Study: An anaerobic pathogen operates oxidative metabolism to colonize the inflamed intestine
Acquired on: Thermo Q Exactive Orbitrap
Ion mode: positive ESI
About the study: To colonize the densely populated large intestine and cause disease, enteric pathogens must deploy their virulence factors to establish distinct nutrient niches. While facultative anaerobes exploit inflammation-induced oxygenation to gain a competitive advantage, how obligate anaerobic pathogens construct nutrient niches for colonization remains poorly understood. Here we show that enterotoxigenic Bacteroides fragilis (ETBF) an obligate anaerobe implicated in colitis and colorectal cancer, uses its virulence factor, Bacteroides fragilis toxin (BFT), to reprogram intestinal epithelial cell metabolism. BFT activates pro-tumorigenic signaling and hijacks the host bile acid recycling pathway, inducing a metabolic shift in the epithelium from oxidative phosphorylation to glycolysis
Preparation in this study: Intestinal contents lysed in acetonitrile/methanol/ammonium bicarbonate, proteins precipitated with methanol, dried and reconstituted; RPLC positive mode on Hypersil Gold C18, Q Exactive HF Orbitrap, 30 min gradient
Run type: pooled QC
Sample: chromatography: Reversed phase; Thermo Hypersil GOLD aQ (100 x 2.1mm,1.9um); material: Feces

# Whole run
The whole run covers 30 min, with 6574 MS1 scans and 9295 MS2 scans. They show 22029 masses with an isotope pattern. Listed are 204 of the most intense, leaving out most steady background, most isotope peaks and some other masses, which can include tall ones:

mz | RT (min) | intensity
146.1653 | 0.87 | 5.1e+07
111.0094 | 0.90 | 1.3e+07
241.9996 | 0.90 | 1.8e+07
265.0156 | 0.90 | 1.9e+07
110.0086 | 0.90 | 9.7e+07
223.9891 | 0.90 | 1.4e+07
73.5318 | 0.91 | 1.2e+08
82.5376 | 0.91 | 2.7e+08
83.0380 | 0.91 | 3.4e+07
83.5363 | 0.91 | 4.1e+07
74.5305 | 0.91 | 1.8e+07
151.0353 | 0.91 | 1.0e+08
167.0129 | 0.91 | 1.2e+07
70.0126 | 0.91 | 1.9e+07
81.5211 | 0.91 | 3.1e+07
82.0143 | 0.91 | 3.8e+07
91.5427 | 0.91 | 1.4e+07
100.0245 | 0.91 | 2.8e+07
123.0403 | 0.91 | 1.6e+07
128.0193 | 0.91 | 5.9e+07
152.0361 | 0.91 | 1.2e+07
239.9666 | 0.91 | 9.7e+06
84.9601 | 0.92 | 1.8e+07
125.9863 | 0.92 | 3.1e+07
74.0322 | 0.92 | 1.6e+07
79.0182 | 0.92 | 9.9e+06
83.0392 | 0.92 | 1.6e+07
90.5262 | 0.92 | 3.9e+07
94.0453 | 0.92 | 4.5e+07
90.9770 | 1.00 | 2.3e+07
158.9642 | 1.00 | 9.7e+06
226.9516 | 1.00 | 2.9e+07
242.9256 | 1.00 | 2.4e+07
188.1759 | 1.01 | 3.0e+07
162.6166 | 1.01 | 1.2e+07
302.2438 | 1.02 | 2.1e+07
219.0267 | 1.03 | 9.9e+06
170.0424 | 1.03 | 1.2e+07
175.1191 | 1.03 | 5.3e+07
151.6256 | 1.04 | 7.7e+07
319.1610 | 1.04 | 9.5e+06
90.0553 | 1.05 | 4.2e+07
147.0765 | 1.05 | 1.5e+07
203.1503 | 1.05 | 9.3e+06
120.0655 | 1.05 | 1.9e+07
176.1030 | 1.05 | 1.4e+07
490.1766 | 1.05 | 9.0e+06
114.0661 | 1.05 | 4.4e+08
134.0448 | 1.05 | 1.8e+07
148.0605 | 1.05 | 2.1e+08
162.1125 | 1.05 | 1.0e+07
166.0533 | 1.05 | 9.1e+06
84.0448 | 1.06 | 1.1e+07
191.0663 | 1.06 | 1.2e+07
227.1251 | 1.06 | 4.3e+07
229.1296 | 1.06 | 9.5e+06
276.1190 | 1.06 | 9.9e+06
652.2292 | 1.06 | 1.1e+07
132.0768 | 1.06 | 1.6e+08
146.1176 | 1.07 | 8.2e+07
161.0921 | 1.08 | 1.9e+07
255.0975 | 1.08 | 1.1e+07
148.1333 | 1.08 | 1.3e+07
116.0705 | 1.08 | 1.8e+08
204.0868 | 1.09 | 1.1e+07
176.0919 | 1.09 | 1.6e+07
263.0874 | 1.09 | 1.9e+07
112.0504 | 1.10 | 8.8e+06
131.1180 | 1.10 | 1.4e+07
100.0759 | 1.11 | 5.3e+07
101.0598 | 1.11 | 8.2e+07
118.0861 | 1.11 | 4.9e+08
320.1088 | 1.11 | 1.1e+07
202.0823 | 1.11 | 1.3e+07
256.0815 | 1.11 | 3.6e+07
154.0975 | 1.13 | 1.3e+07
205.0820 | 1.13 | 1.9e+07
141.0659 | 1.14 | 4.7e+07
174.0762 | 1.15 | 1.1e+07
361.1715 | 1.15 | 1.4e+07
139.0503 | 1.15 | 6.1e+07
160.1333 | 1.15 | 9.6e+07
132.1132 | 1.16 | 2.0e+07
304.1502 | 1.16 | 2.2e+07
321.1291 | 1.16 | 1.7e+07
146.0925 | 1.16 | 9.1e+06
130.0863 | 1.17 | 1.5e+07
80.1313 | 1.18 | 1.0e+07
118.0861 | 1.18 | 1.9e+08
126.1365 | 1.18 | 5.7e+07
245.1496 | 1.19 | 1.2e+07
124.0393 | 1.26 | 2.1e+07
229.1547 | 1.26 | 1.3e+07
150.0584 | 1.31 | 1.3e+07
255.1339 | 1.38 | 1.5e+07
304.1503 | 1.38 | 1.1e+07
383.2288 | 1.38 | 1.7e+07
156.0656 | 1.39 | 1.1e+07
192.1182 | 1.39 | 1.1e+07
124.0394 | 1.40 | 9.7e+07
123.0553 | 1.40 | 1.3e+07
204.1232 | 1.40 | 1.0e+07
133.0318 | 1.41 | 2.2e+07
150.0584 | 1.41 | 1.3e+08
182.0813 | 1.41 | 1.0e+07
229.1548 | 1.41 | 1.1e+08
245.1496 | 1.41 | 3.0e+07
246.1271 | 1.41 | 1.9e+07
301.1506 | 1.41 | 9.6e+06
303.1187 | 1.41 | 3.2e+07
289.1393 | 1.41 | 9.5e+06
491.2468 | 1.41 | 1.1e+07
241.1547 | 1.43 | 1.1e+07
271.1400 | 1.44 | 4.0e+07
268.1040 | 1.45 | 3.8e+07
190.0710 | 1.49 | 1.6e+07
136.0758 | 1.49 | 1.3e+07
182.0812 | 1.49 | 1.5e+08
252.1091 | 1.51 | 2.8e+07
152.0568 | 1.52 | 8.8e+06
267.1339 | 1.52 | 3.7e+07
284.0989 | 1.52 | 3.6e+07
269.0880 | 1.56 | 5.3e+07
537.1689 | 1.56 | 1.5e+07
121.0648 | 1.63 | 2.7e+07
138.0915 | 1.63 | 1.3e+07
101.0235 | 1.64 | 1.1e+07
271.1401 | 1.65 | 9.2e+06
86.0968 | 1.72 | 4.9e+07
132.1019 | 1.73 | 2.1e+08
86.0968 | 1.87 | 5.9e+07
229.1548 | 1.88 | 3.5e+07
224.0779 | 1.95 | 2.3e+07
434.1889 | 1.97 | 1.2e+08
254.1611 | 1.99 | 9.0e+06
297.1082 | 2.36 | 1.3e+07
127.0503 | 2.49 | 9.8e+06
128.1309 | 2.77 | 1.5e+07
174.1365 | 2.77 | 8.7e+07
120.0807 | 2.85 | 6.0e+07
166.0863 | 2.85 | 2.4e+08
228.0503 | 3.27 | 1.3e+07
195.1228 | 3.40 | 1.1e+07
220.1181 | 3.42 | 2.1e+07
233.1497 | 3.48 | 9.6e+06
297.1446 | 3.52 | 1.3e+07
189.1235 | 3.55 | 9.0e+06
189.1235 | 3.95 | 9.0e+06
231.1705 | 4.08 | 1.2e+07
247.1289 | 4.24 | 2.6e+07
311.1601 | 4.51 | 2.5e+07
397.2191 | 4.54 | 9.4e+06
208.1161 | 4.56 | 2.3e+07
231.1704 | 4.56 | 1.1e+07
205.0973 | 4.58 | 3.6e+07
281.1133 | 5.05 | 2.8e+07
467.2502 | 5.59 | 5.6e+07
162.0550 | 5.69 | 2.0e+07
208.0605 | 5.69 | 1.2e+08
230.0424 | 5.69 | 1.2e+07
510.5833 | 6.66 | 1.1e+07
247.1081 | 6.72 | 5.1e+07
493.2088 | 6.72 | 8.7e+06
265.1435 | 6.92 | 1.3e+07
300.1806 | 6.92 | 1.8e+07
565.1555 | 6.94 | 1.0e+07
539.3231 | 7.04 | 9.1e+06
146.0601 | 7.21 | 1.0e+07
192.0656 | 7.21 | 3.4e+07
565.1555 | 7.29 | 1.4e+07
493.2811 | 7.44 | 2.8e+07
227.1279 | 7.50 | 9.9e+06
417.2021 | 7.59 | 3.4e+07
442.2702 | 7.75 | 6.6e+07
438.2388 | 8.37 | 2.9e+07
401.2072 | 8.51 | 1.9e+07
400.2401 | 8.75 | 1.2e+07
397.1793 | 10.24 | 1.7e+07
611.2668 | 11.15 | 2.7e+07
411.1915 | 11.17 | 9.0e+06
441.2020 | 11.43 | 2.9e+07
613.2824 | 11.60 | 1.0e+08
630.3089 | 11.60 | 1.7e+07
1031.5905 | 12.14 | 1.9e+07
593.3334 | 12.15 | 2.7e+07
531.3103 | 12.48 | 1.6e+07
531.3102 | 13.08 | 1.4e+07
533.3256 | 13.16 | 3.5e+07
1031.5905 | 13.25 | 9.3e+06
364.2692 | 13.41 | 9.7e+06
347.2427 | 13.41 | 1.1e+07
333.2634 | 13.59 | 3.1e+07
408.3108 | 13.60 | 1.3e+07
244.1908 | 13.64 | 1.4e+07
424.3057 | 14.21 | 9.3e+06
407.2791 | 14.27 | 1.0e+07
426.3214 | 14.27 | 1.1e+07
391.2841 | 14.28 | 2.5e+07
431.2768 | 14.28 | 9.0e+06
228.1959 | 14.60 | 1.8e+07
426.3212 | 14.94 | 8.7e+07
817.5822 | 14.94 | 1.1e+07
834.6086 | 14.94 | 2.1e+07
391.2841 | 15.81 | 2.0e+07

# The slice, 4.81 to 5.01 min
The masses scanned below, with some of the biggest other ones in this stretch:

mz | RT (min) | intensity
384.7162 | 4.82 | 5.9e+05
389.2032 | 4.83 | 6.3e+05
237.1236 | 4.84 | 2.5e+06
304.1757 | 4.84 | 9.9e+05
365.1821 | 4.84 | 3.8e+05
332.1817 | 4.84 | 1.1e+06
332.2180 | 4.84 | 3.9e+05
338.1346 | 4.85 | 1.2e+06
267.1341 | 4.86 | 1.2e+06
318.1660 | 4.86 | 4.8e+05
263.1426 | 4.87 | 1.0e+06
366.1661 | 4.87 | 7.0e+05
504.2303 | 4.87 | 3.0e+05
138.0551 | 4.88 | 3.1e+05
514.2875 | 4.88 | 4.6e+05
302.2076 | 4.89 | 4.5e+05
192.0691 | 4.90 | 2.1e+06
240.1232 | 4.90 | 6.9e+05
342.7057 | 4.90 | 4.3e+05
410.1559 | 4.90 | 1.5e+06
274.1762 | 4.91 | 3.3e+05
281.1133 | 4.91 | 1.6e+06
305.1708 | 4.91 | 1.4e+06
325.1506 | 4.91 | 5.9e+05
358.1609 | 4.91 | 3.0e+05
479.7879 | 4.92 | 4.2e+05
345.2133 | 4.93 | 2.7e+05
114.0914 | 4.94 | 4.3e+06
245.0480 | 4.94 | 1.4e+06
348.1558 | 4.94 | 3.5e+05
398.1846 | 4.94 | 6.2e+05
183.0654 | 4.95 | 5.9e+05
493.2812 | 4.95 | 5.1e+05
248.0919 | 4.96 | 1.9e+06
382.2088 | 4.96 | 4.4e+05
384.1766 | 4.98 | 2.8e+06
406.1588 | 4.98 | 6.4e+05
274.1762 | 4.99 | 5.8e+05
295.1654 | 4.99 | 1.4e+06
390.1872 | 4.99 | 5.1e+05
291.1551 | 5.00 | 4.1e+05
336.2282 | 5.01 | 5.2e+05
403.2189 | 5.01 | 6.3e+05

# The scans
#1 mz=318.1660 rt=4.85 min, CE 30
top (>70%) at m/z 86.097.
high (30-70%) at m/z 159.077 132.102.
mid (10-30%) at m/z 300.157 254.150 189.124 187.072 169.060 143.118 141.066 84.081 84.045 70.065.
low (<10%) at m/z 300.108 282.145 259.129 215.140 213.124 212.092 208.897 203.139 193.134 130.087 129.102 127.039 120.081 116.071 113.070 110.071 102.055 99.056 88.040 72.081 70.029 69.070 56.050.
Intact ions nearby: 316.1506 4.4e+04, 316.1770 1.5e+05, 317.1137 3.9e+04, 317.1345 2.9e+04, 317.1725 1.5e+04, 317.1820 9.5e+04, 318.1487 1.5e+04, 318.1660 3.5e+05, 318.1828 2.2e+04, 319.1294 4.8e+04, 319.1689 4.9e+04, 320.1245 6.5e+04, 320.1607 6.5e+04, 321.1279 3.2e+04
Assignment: Ion C13H24N3O6+, likely [M+H]+ of C13H23N3O6; structure open. Confidence 0.97.
Structure candidates for C13H23N3O6 [M+H]+, most likely first:
  Glu-Gly-Leu, CC(C)CC(NC(=O)CNC(=O)C(N)CCC(=O)O)C(=O)O (16%)
  Glu-Gly-Ile, CCC(C)C(NC(=O)CNC(=O)C(N)CCC(=O)O)C(=O)O (8%)
  not listed (76%)
Assigned peaks:
  282.145 = C13H20N3O4+ (loss of 2 H2O)
  259.129 = C11H19N2O5+ (loss of C2H5NO)
  254.150 = C12H20N3O3+ (loss of CH2O2 + H2O)
  215.140 = C10H19N2O3+
  203.139 = C9H19N2O3+
  193.134 = C11H17N2O+
  189.124 = C8H17N2O3+
  187.072 = C7H11N2O4+
  169.060 = C7H9N2O3+
  159.077 = C6H11N2O3+
  143.118 = C7H15N2O+
  141.066 = C6H9N2O2+
  132.102 = C6H14NO2+
  129.102 = C6H13N2O+
  127.039 = C6H7O3+
  120.081 = C8H10N+
  116.071 = C5H10NO2+
  102.055 = C4H8NO2+
  88.040 = C3H6NO2+
  86.097 = C5H12N+
  84.081 = C5H10N+
  84.045 = C4H6NO+
  72.081 = C4H10N+
  70.065 = C4H8N+

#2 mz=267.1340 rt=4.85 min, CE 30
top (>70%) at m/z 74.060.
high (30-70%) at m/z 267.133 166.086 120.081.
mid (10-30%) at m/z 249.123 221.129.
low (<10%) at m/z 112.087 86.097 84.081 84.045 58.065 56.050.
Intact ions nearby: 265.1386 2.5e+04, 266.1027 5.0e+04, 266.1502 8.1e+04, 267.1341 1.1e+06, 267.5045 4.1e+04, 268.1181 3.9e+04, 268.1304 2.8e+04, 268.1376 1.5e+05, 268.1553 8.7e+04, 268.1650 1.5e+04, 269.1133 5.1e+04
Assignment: H-Thr-Phe-OH, C13H18N2O4, [M+H]+, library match (level 2). SMILES c1(CC(NC(=O)C(N)C(C)O)C(=O)O)ccccc1. Belongs to Organic acids and derivatives / Carboxylic acids and derivatives.
Assigned peaks:
  267.133 = C13H19N2O4+ precursor
  249.123 = C13H17N2O3+ (loss of H2O)
  221.129 = C12H17N2O2+ (loss of CH2O2)
  166.086 = C9H12NO2+ from *NC(Cc1ccccc1)C(=O)O
  120.081 = C8H10N+ phenylalanine immonium
  86.097 = C5H12N+
  84.081 = C5H10N+
  84.045 = C4H6NO+
  74.060 = C3H8NO+
  58.065 = C3H8N+
  56.050 = C3H6N+

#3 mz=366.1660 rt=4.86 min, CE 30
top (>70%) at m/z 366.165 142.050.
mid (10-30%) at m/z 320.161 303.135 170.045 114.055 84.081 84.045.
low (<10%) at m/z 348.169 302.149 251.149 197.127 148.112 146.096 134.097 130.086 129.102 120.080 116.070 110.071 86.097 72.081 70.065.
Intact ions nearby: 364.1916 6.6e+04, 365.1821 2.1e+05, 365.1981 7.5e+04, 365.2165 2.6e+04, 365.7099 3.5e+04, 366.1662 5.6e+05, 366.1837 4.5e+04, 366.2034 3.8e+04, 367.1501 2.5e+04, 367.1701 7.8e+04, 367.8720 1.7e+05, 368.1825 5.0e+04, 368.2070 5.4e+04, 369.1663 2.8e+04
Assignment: Best ion formula, uncertain: C17H24N3O6+. Another ion of the same compound would help confirm this. Confidence 0.85.
Assigned peaks:
  366.165 = C17H24N3O6+ precursor
  320.161 = C16H22N3O4+ (loss of CH2O2)
  303.135 = C16H19N2O4+ (loss of CH5NO2)
  170.045 = C7H8NO4+
  142.050 = C6H8NO3+
  134.097 = C9H12N+
  130.086 = C6H12NO2+
  114.055 = C5H8NO2+
  86.097 = C5H12N+
  84.081 = C5H10N+
  84.045 = C4H6NO+
  72.081 = C4H10N+
  70.065 = C4H8N+

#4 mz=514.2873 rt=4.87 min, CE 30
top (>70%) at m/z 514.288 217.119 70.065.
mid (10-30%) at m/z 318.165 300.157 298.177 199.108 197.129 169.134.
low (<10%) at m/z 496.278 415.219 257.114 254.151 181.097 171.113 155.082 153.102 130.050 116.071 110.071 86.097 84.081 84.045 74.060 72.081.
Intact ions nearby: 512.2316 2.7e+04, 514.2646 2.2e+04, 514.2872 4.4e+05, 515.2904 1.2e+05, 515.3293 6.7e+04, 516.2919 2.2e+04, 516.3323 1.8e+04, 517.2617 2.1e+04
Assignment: Ion C23H40N5O8+, likely [M+H]+ of C23H39N5O8; structure open. Confidence 0.98. Likely class: Peptidomimetics.
Structure candidates for C23H39N5O8 [M+H]+, most likely first:
  CC(C)C(N)C(=O)N1CCCC1C(=O)NC(C(=O)N1CCCC1C(=O)NC(C(=O)O)C(C)O)C(C)O (in silico) (19%)
  not listed (81%)
Assigned peaks:
  514.288 = C23H40N5O8+ precursor
  496.278 = C23H38N5O7+ (loss of H2O)
  415.219 = C18H31N4O7+ (loss of C5H9NO)
  318.165 = C13H24N3O6+
  298.177 = C14H24N3O4+
  257.114 = C11H17N2O5+
  217.119 = C9H17N2O4+
  199.108 = C9H15N2O3+
  197.129 = C10H17N2O2+
  181.097 = C9H13N2O2+
  171.113 = C8H15N2O2+
  169.134 = C9H17N2O+
  153.102 = C8H13N2O+
  116.071 = C5H10NO2+
  84.081 = C5H10N+
  84.045 = C4H6NO+
  74.060 = C3H8NO+
  72.081 = C4H10N+
  70.065 = C4H8N+

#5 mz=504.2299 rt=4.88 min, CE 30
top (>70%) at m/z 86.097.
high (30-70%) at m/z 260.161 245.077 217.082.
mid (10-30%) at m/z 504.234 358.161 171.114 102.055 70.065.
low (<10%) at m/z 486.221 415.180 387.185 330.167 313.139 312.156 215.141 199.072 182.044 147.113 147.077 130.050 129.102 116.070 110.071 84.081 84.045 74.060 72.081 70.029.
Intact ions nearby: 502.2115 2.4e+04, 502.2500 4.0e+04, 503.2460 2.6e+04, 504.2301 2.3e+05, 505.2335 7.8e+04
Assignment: Ion C20H34N5O10+, likely [M+H]+ of C20H33N5O10; structure open. Confidence 0.99. Likely class: Polypeptides.
Assigned peaks:
  504.234 = C20H34N5O10+ precursor
  358.161 = C15H24N3O7+
  330.167 = C14H24N3O6+
  313.139 = C14H21N2O6+
  312.156 = C14H22N3O5+
  260.161 = C11H22N3O4+
  245.077 = C9H13N2O6+
  217.082 = C8H13N2O5+
  199.072 = C8H11N2O4+
  182.044 = C8H8NO4+
  171.114 = C8H15N2O2+
  147.077 = C5H11N2O3+
  116.070 = C5H10NO2+
  102.055 = C4H8NO2+
  86.097 = C5H12N+
  84.081 = C5H10N+
  84.045 = C4H6NO+
  72.081 = C4H10N+
  70.065 = C4H8N+

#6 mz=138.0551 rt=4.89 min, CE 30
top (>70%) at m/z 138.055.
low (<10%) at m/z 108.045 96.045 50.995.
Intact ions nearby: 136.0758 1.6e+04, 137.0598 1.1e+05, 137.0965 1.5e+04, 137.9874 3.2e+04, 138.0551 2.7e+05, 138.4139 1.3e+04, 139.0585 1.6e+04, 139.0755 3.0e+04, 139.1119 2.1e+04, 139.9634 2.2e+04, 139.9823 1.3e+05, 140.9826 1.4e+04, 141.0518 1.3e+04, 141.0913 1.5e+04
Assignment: Ion formula C7H8NO2+; adduct and structure open. Confidence 1.00.
Assigned peaks:
  138.055 = C7H8NO2+ precursor
  108.045 = C6H6NO+ (loss of CH2O)
  96.045 = C5H6NO+ (loss of C2H2O)

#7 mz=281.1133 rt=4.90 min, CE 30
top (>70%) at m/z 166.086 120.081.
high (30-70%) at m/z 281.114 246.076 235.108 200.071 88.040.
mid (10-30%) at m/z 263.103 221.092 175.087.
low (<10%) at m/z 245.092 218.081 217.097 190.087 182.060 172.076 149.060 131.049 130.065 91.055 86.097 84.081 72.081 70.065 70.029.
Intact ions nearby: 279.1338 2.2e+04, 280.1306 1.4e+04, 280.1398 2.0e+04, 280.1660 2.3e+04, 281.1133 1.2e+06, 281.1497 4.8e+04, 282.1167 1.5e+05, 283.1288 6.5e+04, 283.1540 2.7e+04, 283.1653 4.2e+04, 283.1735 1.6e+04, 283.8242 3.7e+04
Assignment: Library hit: Asp-Phe; C13H16N2O5; [M+H]+; NC(CC(=O)O)C(=O)NC(Cc1ccccc1)C(=O)O. Compound class: Organic acids and derivatives / Carboxylic acids and derivatives.
Assigned peaks:
  281.114 = C13H17N2O5+ precursor
  263.103 = C13H15N2O4+ (loss of H2O)
  246.076 = C13H12NO4+ (loss of H2O + NH3)
  245.092 = C13H13N2O3+ (loss of 2 H2O)
  235.108 = C12H15N2O3+ (loss of CH2O2)
  221.092 = C11H13N2O3+ from *C(N)C(=O)NC(Cc1ccccc1)C(=O)O
  218.081 = C12H12NO3+ (loss of CH5NO2)
  217.097 = C12H13N2O2+ (loss of CH2O2 + H2O)
  200.071 = C12H10NO2+
  190.087 = C11H12NO2+ (loss of C2H5NO3)
  182.060 = C12H8NO+
  175.087 = C10H11N2O+
  172.076 = C11H10NO+
  166.086 = C9H12NO2+ from *NC(Cc1ccccc1)C(=O)O
  149.060 = C9H9O2+ from *C(Cc1ccccc1)C(=O)O
  131.049 = C9H7O+
  130.065 = C9H8N+
  120.081 = C8H10N+ phenylalanine immonium
  91.055 = C7H7+ benzyl/tropylium
  88.040 = C3H6NO2+
  70.029 = C3H4NO+

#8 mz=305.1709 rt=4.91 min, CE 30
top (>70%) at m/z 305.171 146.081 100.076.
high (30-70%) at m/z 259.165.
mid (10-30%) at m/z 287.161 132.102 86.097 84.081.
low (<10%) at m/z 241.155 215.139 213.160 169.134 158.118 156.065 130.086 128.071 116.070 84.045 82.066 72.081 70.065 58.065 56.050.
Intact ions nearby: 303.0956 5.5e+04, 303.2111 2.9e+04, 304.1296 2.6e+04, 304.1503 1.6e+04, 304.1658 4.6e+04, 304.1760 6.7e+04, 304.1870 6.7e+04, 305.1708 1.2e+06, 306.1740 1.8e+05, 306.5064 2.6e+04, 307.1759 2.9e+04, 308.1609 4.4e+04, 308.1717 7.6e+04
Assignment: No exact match. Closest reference: a known compound, CC(NC(C(=O)O)C(C)O)C(=O)O ([M+H]+ 192.0866), shifted by +113.0841 (+C6H11NO). Ion C13H25N2O6+, neutral C13H24N2O6. Treat the relationship as a lead only.
Assigned peaks:
  305.171 = C13H25N2O6+ precursor
  287.161 = C13H23N2O5+ (loss of H2O)
  259.165 = C12H23N2O4+ (loss of CH2O2)
  241.155 = C12H21N2O3+ (loss of CH2O2 + H2O)
  215.139 = C10H19N2O3+ (loss of C3H6O3)
  213.160 = C11H21N2O2+ (loss of C2H4O4)
  169.134 = C9H17N2O+
  156.065 = C7H10NO3+
  146.081 = C6H12NO3+
  128.071 = C6H10NO2+
  100.076 = C5H10NO+
  84.081 = C5H10N+
  82.066 = C5H8N+
  56.050 = C3H6N+

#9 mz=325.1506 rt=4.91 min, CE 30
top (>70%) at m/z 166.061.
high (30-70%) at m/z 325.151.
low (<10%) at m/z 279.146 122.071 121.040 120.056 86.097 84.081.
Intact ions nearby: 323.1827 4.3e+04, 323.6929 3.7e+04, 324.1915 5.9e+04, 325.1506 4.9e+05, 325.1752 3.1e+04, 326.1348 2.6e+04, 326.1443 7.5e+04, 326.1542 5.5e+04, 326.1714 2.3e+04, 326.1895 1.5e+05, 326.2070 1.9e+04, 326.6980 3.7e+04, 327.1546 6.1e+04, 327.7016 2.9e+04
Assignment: Best formula C14H20N4O5 as [M+H]+; not identified further.
Assigned peaks:
  325.151 = C14H21N4O5+ precursor
  279.146 = C13H19N4O3+ (loss of CH2O2)
  166.061 = C7H8N3O2+
  120.056 = C6H6N3+

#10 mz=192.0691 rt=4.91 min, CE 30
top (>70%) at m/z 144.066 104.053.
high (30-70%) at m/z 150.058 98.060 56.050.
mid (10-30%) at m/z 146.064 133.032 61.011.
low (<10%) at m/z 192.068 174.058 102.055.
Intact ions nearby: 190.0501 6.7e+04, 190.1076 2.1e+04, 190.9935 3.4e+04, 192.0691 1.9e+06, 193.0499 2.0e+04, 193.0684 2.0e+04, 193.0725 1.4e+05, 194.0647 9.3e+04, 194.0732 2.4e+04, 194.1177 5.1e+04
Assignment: Neutral formula C7H13NO3S ([M+H]+); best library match N-acetyl-dl-methionine, SMILES CC(O)=NC(CCSC)C(=O)O. The isomer CCCC(=O)NC(CS)C(=O)O fits about as well. (Organic acids and derivatives / Carboxylic acids and derivatives).
Assigned peaks:
  192.068 = C7H14NO3S+ precursor
  150.058 = C5H12NO2S+ (loss of C2H2O)
  146.064 = C6H12NOS+ (loss of CH2O2)
  144.066 = C6H10NO3+ (loss of CH4S)
  133.032 = C5H9O2S+ (loss of C2H5NO)
  104.053 = C4H10NS+ (loss of C3H4O3)
  102.055 = C4H8NO2+ (loss of C3H6OS)
  98.060 = C5H8NO+ (loss of C2H6O2S)
  61.011 = C2H5S+
  56.050 = C3H6N+

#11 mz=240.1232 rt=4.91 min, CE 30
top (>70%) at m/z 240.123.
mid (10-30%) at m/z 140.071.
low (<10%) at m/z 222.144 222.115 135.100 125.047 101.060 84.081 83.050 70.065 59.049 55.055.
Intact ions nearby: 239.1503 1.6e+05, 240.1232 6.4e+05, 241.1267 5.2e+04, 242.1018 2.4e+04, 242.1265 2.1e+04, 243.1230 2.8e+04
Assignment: Ion formula C12H18NO4+; adduct and structure open. Confidence 0.99.
Structure candidates for C12H17NO4 [M+H]+, most likely first:
  CCc1c(O)c(=O)ccn1CCCCC(=O)O (in silico) (17%)
  not listed (83%)
Assigned peaks:
  240.123 = C12H18NO4+ precursor
  140.071 = C7H10NO2+
  101.060 = C5H9O2+
  83.050 = C5H7O+
  70.065 = C4H8N+
  59.049 = C3H7O+
  55.055 = C4H7+

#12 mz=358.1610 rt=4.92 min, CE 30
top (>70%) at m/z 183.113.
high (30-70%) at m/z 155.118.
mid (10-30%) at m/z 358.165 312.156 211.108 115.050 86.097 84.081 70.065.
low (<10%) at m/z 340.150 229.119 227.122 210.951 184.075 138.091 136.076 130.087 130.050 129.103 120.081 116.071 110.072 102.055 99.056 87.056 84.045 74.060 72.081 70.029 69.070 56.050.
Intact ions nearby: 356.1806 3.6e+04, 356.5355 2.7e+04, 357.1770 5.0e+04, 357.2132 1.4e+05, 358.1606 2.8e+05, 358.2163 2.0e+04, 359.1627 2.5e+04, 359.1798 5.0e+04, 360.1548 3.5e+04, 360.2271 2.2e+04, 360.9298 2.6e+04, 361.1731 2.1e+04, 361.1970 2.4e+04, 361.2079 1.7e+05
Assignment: Ion formula C15H24N3O7+; adduct and structure open. Confidence 0.99.
Assigned peaks:
  358.165 = C15H24N3O7+ precursor
  340.150 = C15H22N3O6+ (loss of H2O)
  312.156 = C14H22N3O5+ (loss of CH2O2)
  211.108 = C10H15N2O3+
  183.113 = C9H15N2O2+
  155.118 = C8H15N2O+
  138.091 = C8H12NO+
  129.103 = C6H13N2O+
  115.050 = C4H7N2O2+
  102.055 = C4H8NO2+
  86.097 = C5H12N+
  84.081 = C5H10N+
  84.045 = C4H6NO+
  72.081 = C4H10N+
  70.065 = C4H8N+

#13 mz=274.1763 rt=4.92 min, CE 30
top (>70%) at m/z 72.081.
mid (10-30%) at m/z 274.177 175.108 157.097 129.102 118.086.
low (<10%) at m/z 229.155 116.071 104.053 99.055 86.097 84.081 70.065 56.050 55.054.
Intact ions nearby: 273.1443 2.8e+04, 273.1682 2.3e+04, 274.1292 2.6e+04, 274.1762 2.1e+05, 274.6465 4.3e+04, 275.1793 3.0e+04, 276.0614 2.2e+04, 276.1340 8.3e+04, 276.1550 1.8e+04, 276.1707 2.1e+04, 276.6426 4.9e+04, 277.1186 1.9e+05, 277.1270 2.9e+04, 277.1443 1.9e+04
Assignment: Ion C12H24N3O4+, likely [M+H]+ of C12H23N3O4; structure open. Confidence 0.97.
Structure candidates for C12H23N3O4 [M+H]+, most likely first:
  Val-Gly-Val, CC(C)C(N)C(=O)NCC(=O)NC(C(=O)O)C(C)C (39%)
  Gly-Val-Val, CC(C)C(NC(=O)C(NC(=O)CN)C(C)C)C(=O)O (4%)
  not listed (57%)
Assigned peaks:
  274.177 = C12H24N3O4+ precursor
  175.108 = C7H15N2O3+ (loss of C5H9NO)
  157.097 = C7H13N2O2+
  129.102 = C6H13N2O+
  118.086 = C5H12NO2+
  86.097 = C5H12N+
  84.081 = C5H10N+
  72.081 = C4H10N+
  70.065 = C4H8N+
  55.054 = C4H7+

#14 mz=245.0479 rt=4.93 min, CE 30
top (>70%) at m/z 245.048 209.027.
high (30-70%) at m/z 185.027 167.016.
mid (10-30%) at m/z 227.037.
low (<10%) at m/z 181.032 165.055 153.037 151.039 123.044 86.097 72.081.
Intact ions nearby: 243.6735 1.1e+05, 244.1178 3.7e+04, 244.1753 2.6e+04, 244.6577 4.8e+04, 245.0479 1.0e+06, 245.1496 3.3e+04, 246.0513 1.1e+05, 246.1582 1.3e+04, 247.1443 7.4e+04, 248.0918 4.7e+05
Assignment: Best ion formula, uncertain: C10H13O5S+. Confidence 0.66.
Assigned peaks:
  245.048 = C10H13O5S+ precursor
  227.037 = C10H11O4S+ (loss of H2O)
  209.027 = C10H9O3S+ (loss of 2 H2O)
  185.027 = C8H9O3S+ (loss of C2H4O2)
  181.032 = C9H9O2S+ (loss of CH2O2 + H2O)
  167.016 = C8H7O2S+ (loss of C2H6O3)
  123.044 = C7H7O2+

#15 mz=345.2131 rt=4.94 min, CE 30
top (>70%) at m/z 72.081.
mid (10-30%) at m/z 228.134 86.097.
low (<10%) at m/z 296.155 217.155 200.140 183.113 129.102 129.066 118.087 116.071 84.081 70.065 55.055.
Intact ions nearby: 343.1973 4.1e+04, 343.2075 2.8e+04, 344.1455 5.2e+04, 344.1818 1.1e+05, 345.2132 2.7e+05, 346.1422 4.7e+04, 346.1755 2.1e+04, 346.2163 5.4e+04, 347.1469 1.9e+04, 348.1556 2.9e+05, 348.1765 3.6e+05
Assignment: Ion C15H29N4O5+, likely [M+H]+ of C15H28N4O5; structure open. Confidence 0.99. Likely class: Polypeptides.
Assigned peaks:
  228.134 = C10H18N3O3+
  217.155 = C10H21N2O3+
  183.113 = C9H15N2O2+
  129.102 = C6H13N2O+
  129.066 = C5H9N2O2+
  86.097 = C5H12N+
  84.081 = C5H10N+
  72.081 = C4H10N+
  70.065 = C4H8N+

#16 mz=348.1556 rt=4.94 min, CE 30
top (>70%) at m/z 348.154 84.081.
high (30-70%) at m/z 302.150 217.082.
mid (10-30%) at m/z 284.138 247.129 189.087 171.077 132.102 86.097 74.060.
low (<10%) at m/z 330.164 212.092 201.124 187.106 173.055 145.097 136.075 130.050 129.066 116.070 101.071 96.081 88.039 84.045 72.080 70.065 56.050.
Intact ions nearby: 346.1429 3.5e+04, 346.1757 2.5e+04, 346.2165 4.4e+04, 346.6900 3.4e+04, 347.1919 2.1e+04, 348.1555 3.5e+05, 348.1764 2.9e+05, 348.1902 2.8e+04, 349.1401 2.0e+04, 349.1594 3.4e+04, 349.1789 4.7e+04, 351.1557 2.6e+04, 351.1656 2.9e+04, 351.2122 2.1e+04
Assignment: Best ion formula, uncertain: C17H22N3O5+. Confidence 0.63.
Assigned peaks:
  348.154 = C17H22N3O5+ precursor
  302.150 = C16H20N3O3+ (loss of CH2O2)
  217.082 = C8H13N2O5+
  201.124 = C9H17N2O3+
  189.087 = C7H13N2O4+
  171.077 = C7H11N2O3+
  145.097 = C6H13N2O2+
  132.102 = C6H14NO2+
  129.066 = C5H9N2O2+
  96.081 = C6H10N+
  86.097 = C5H12N+
  84.081 = C5H10N+
  84.045 = C4H6NO+
  74.060 = C3H8NO+
  70.065 = C4H8N+
  56.050 = C3H6N+

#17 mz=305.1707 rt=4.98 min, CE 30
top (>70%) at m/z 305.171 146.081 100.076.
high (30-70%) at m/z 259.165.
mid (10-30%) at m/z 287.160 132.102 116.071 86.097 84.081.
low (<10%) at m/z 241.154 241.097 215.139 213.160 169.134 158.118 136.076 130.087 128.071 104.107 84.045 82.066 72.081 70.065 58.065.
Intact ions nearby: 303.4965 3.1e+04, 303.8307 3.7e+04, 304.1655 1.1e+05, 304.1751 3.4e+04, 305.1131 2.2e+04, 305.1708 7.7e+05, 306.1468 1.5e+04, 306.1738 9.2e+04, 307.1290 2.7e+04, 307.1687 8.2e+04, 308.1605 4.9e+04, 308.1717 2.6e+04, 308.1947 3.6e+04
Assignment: Ion C13H25N2O6+, likely [M+H]+ of C13H24N2O6; structure open. Confidence 0.99. Likely class: Carboxylic acids and derivatives.
Structure candidates for C13H24N2O6 [M+H]+, most likely first:
  CCC(C)C(NC(=O)C(NC(C)C(=O)O)C(C)O)C(=O)O (in silico) (5%)
  CCC(C)C(NC(=O)C(C)NC(C(=O)O)C(C)O)C(=O)O (in silico) (5%)
  not listed (90%)
Assigned peaks:
  305.171 = C13H25N2O6+ precursor
  287.160 = C13H23N2O5+ (loss of H2O)
  259.165 = C12H23N2O4+ (loss of CH2O2)
  215.139 = C10H19N2O3+ (loss of C3H6O3)
  146.081 = C6H12NO3+
  132.102 = C6H14NO2+
  130.087 = C6H12NO2+
  128.071 = C6H10NO2+
  116.071 = C5H10NO2+
  104.107 = C5H14NO+
  100.076 = C5H10NO+
  86.097 = C5H12N+
  84.081 = C5H10N+
  72.081 = C4H10N+
  70.065 = C4H8N+
  58.065 = C3H8N+

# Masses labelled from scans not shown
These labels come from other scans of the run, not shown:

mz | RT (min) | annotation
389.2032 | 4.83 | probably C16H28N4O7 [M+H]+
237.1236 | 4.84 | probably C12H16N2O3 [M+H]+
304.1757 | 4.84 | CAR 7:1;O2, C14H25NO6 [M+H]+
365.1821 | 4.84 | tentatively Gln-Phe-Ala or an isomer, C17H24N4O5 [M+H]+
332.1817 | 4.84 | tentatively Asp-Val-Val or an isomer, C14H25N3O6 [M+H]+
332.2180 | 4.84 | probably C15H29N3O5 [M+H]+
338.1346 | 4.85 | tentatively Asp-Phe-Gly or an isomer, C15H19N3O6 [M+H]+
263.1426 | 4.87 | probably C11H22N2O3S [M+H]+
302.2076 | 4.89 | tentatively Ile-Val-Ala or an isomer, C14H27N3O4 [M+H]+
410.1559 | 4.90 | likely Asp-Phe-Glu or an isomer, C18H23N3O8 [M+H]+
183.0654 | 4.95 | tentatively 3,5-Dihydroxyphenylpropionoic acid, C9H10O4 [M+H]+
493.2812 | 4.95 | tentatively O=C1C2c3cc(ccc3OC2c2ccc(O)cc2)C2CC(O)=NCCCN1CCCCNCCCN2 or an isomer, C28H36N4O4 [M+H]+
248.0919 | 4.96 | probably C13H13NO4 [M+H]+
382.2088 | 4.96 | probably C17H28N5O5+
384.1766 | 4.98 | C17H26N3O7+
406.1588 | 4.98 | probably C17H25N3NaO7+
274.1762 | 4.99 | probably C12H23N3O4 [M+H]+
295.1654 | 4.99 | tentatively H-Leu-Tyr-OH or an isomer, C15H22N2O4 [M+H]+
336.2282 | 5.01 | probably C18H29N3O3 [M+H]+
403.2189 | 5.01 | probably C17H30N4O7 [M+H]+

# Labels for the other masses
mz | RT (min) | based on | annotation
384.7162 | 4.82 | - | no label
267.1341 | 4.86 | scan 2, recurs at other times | putatively H-Thr-Phe-OH, C13H18N2O4 [M+H]+ (perhaps background, or a peak's tail)
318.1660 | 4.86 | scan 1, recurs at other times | probably C13H23N3O6 [M+H]+ (perhaps background, or a peak's tail)
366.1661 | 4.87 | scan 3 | tentatively C17H24N3O6+
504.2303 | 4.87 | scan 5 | probably C20H33N5O10 [M+H]+
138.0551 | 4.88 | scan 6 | C7H8NO2+
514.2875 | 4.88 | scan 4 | probably C23H39N5O8 [M+H]+
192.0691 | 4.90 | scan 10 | putatively N-acetyl-dl-methionine or an isomer, C7H13NO3S [M+H]+
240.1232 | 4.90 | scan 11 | C12H18NO4+
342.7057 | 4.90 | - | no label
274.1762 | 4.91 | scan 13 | probably C12H23N3O4 [M+H]+
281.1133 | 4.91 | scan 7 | putatively Asp-Phe, C13H16N2O5 [M+H]+
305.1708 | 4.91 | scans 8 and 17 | probably C13H24N2O6 [M+H]+
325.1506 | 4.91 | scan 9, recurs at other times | probably C14H20N4O5 [M+H]+ (perhaps background, or a peak's tail)
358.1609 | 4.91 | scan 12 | C15H24N3O7+
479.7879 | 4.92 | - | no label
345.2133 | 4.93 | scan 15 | probably C15H28N4O5 [M+H]+
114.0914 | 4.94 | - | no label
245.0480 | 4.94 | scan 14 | tentatively C10H13O5S+
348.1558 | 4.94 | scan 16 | tentatively C17H22N3O5+
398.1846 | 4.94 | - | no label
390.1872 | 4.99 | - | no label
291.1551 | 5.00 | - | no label